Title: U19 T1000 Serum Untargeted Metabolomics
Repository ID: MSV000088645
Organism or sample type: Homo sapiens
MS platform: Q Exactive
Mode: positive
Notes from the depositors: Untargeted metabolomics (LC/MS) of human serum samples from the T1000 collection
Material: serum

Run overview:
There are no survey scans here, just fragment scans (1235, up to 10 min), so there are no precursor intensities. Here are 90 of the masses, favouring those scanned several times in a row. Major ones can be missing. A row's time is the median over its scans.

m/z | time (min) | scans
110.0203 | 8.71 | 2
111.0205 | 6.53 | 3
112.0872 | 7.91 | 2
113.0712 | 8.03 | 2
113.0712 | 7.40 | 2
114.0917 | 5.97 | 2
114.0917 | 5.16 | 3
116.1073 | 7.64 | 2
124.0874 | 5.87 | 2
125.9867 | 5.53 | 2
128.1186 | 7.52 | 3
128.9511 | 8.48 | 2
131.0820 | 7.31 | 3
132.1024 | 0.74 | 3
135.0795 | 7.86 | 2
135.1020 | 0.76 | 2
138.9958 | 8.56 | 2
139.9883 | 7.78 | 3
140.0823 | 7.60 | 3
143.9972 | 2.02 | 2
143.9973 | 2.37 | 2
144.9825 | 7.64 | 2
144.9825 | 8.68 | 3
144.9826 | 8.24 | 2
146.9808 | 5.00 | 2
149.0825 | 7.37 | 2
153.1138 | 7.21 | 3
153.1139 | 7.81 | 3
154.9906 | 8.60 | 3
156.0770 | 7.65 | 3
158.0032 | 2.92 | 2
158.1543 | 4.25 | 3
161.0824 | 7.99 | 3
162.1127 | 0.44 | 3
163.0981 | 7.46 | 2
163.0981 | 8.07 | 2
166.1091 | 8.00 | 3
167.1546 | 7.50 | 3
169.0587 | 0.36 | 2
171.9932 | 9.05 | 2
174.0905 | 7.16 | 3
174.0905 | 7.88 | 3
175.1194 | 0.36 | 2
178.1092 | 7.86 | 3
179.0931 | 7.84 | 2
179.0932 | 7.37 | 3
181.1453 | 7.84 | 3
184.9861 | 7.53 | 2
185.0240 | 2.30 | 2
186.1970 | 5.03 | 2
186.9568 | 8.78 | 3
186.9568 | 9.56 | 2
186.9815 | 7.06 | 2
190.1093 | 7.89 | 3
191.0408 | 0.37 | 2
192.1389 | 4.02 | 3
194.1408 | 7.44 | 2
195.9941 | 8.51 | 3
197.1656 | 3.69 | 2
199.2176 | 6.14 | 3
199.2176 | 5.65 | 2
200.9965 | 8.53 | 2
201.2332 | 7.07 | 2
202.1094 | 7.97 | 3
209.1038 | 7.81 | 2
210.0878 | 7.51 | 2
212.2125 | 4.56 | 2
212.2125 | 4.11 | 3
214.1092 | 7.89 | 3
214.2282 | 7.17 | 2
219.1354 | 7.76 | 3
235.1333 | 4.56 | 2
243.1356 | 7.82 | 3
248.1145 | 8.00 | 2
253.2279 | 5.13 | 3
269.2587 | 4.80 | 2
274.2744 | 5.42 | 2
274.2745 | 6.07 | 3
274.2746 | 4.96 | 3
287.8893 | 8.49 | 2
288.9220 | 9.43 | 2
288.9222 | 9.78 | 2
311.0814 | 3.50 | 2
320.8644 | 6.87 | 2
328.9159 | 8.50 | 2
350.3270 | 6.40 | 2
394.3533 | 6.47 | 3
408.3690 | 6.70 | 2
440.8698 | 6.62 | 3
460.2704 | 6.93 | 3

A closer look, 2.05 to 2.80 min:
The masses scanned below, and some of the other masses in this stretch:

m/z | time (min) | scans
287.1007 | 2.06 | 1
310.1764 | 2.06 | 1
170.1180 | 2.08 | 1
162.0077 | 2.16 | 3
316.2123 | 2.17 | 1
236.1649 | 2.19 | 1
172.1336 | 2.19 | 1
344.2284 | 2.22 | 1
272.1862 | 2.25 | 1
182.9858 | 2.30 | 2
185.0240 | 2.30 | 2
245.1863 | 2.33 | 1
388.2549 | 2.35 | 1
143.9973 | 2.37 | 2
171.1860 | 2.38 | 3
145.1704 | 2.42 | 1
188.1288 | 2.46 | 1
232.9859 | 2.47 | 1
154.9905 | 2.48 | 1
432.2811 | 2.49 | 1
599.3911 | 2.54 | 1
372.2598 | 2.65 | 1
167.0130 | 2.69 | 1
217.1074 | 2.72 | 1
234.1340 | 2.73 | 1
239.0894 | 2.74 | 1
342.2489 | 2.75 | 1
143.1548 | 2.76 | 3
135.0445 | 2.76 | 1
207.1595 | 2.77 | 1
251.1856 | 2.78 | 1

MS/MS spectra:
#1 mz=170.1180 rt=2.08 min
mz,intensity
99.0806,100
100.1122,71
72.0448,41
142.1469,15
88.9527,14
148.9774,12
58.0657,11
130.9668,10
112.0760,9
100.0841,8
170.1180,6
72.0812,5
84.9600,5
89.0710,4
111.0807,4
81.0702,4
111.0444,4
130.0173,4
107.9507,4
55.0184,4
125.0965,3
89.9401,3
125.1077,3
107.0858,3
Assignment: Ion C9H16NO2+, likely [M+H]+ of C9H15NO2; structure open. Estimated probability 0.92.
Peaks: 58.0657 C3H8N+ | 72.0448 C3H6NO+ (loss of C6H10O) | 72.0812 C4H10N+ (loss of C5H6O2) | 99.0806 C6H11O+ (loss of C3H5NO) | 100.1122 C6H14N+ (loss of C3H2O2) | 111.0807 C7H11O+ (loss of C2H5NO) | 112.0760 C6H10NO+ (loss of C3H6O) | 170.1180 C9H16NO2+ precursor
Ranked candidates for C9H15NO2 [M+H]+: Diacetone acrylamide, C=CC(=O)NC(C)(C)CC(C)=O (24%) | N-prop-2-enoylhexanamide, C=CC(=O)NC(=O)CCCCC (5%) | other (71%)

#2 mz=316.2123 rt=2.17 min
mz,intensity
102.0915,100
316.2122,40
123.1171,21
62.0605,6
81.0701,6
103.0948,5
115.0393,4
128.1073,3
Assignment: Ion C16H30NO5+, likely [M+H]+ of C16H29NO5; structure open. Estimated probability 0.92.
Peaks: 62.0605 C2H8NO+ | 81.0701 C6H9+ | 102.0915 C5H12NO+ | 115.0393 C5H7O3+ | 123.1171 C9H15+ | 316.2122 C16H30NO5+ precursor
Ranked candidates for C16H29NO5 [M+H]+: COC(=O)CCC(=O)OCCN1C(C)(C)CC(O)CC1(C)C (11%) | CC1(C)CC(OC(=O)CCCC(=O)O)CC(C)(C)N1CCO (in silico) (3%) | COC(=O)CCC(=O)OC1CC(C)(C)N(CCO)C(C)(C)C1 (in silico) (3%) | other (83%)

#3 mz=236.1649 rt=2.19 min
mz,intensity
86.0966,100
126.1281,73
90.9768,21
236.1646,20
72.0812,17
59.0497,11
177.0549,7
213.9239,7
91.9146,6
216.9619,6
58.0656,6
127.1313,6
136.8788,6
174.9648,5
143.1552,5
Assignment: Composition C14H22NO2+; not identified further. May be an in-source fragment. Estimated probability 0.98.
Peaks: 58.0656 C3H8N+ | 59.0497 C3H7O+ | 72.0812 C4H10N+ | 86.0966 C5H12N+ | 126.1281 C8H16N+ | 236.1646 C14H22NO2+ precursor

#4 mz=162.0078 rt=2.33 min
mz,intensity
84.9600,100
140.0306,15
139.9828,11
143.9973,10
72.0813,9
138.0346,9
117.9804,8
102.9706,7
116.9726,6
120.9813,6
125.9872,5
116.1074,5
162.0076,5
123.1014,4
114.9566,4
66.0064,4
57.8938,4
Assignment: Likely inorganic or metal-containing ion. Estimated probability 0.80.

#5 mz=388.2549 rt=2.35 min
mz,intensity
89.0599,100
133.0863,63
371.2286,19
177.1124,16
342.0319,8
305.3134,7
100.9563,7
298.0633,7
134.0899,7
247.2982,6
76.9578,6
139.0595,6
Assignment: [M+NH4]+ of C16H34O9, probably Octaethylene glycol, OCCOCCOCCOCCOCCOCCOCCOCCO. Estimated probability 0.88. Likely class: Organooxygen compounds.
Peaks: 89.0599 C4H9O2+ (*CCOCCO) | 133.0863 C6H13O3+ (*CCOCCOCCO) | 139.0595 C4H11O5+ | 177.1124 C8H17O4+ (*CCOCCOCCOCCO) | 371.2286 C16H35O9+ (loss of NH3)
Ranked candidates for C16H34O9 [M+NH4]+: Octaethylene glycol, OCCOCCOCCOCCOCCOCCOCCOCCO (88%) | other (12%)

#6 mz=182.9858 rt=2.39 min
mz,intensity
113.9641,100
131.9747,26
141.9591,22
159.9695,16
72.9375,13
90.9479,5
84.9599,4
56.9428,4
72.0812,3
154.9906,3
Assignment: Likely inorganic or metal-containing ion. Estimated probability 0.80.

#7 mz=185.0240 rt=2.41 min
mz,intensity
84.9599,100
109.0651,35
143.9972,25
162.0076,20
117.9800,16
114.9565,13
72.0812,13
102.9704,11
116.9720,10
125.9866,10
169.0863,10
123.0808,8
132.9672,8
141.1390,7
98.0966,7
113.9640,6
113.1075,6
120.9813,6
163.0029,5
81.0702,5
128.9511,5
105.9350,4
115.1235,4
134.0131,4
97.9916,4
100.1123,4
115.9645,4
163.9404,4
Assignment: Likely inorganic or metal-containing ion. Estimated probability 0.80.

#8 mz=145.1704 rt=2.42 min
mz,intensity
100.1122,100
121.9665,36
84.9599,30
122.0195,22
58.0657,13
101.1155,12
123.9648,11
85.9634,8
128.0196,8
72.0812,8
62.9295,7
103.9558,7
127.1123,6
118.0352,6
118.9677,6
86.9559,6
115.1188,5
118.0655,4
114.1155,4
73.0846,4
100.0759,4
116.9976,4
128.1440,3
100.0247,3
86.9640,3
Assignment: Ion C8H21N2+, likely [M+H]+ of C8H20N2; structure open. Estimated probability 0.88. Likely class: Organonitrogen compounds.
Peaks: 58.0657 C3H8N+ (loss of C5H13N) | 72.0812 C4H10N+ (loss of C4H11N) | 100.1122 C6H14N+ (loss of C2H7N)
Ranked candidates for C8H20N2 [M+H]+: N,N'-diethylbutane-1,4-diamine, CCNCCCCNCC (15%) | other (85%)

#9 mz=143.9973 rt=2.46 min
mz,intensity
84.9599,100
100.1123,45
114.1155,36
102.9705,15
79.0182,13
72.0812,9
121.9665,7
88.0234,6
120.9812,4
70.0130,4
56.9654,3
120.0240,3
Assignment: Small ions: 79.0182 C5H3O+.

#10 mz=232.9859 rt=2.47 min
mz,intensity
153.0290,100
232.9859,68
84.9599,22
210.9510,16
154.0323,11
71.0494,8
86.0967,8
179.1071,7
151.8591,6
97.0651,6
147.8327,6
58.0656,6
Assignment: Mass differences fit SO3 to 153.0290.

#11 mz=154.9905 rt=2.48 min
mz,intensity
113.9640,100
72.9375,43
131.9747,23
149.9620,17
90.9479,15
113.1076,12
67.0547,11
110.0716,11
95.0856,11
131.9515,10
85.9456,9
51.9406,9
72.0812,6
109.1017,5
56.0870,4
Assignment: Likely inorganic or metal-containing ion. Estimated probability 0.80.

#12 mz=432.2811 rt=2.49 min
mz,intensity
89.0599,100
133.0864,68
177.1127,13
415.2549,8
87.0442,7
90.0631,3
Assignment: [M+NH4]+ of C18H38O10, probably Nonaethylene glycol, OCCOCCOCCOCCOCCOCCOCCOCCOCCO. Estimated probability 0.87. Likely class: Organooxygen compounds.
Peaks: 87.0442 C4H7O2+ | 89.0599 C4H9O2+ (*CCOCCO) | 133.0864 C6H13O3+ (*CCOCCOCCO) | 177.1127 C8H17O4+ (*CCOCCOCCOCCO) | 415.2549 C18H39O10+ (loss of NH3)
Ranked candidates for C18H38O10 [M+NH4]+: Nonaethylene glycol, OCCOCCOCCOCCOCCOCCOCCOCCOCCO (87%) | other (13%)

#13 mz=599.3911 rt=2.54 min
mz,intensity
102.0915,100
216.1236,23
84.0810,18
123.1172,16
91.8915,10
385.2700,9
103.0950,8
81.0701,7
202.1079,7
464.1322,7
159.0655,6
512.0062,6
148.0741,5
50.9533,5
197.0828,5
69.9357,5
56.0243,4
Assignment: Small ions: 159.0655 C7H11O4+, 123.1172 C9H15+, 102.0915 C5H12NO+, 84.0810 C5H10N+, 81.0701 C6H9+. Commonly read as 84.0810 (lysine or pipecolate immonium), though other structures fit. Formula candidates: C31H55N2O9+ 0.36.

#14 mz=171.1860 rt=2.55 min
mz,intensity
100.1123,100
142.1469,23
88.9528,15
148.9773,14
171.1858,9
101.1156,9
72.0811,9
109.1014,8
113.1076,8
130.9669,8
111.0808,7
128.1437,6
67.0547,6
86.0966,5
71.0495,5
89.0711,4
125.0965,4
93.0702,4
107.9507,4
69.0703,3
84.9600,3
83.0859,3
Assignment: Ion C10H23N2+, likely [M+H]+ of C10H22N2; structure open. Estimated probability 0.86.
Peaks: 67.0547 C5H7+ | 72.0811 C4H10N+ (loss of C6H13N) | 86.0966 C5H12N+ (loss of C5H11N) | 100.1123 C6H14N+ (loss of C4H9N) | 113.1076 C6H13N2+ (loss of C4H10) | 128.1437 C8H18N+ (loss of C2H5N) | 171.1858 C10H23N2+ precursor

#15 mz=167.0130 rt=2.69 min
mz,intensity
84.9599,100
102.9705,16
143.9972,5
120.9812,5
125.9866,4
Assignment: Likely calcium adduct ion: CaC5H7N2O2+. Estimated probability 0.89.

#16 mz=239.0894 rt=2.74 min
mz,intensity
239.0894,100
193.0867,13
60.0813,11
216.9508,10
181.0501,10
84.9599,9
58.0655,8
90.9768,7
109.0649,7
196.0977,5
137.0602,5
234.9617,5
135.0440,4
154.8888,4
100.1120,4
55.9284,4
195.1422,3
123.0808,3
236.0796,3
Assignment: Composition C10H16NaO5+; not identified further. Another ion of the same compound would help confirm this.

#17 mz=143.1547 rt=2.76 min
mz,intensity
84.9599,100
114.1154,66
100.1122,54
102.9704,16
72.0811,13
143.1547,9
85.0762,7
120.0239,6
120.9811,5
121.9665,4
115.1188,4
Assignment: Ion C8H19N2+, likely [M+H]+ of C8H18N2; structure open. Estimated probability 0.75.
Peaks: 72.0811 C4H10N+ (loss of C4H9N) | 85.0762 C4H9N2+ (loss of C4H10) | 100.1122 C6H14N+ (loss of C2H5N) | 143.1547 C8H19N2+ precursor

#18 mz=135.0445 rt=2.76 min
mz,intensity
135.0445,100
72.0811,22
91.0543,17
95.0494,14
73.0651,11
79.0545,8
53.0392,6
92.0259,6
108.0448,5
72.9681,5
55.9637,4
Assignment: Composition C8H7O2+; not identified further. Estimated probability 0.93.
Peaks: 53.0392 C4H5+ (loss of C4H2O2) | 79.0545 C6H7+ (loss of C2O2) | 91.0543 C7H7+ (loss of CO2) | 92.0259 C6H4O+• | 135.0445 C8H7O2+ precursor
Ranked candidates: 5,9-dioxatricyclo[4.4.0.02,4]deca-1(6),2(4),7-triene, C1=Cc2oc3c(c2CO1)C3 as [M+H]+ (27%) | Vanillin, COc1cc(C=O)ccc1O as [M+H-H2O]+ (14%) | 2-methoxybicyclo[3.1.1]hepta-1,3,5(7)-trien-6-one, COc1ccc2cc1C2=O as [M+H]+ (7%) | other (52%)

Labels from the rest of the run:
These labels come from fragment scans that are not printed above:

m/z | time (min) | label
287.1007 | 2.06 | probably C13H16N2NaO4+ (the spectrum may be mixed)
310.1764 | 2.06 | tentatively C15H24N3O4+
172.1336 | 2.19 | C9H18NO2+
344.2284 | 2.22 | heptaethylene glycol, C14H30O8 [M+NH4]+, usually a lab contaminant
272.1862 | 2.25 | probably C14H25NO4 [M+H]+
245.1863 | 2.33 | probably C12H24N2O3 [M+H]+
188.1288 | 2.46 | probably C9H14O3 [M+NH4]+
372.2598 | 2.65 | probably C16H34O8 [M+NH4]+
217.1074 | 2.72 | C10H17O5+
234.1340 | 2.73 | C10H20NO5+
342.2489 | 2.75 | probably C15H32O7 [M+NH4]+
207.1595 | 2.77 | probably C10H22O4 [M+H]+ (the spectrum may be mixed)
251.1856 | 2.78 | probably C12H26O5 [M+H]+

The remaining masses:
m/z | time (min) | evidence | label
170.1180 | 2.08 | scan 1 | probably C9H15NO2 [M+H]+
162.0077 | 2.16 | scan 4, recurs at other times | probably an inorganic or metal-containing ion (perhaps background, or a peak's tail)
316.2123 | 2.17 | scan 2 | probably C16H29NO5 [M+H]+
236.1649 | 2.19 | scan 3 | C14H22NO2+
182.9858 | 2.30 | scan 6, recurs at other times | probably an inorganic or metal-containing ion (perhaps background, or a peak's tail)
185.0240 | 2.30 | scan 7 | probably an inorganic or metal-containing ion
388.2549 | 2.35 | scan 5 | likely Octaethylene glycol, C16H34O9 [M+NH4]+, usually a lab contaminant
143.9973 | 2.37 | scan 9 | unknown
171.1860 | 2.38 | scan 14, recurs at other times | probably C10H22N2 [M+H]+ (perhaps background, or a peak's tail)
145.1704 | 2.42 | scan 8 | probably C8H20N2 [M+H]+
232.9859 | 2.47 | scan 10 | unknown
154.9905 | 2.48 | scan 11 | probably an inorganic or metal-containing ion
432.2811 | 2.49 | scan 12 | likely Nonaethylene glycol, C18H38O10 [M+NH4]+, usually a lab contaminant
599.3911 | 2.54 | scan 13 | unknown
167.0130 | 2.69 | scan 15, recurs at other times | probably a calcium adduct ion (perhaps background, or a peak's tail)
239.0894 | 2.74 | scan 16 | probably C10H16NaO5+
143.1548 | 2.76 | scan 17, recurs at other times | probably C8H18N2 [M+H]+ (perhaps background, or a peak's tail)
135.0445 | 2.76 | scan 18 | C8H7O2+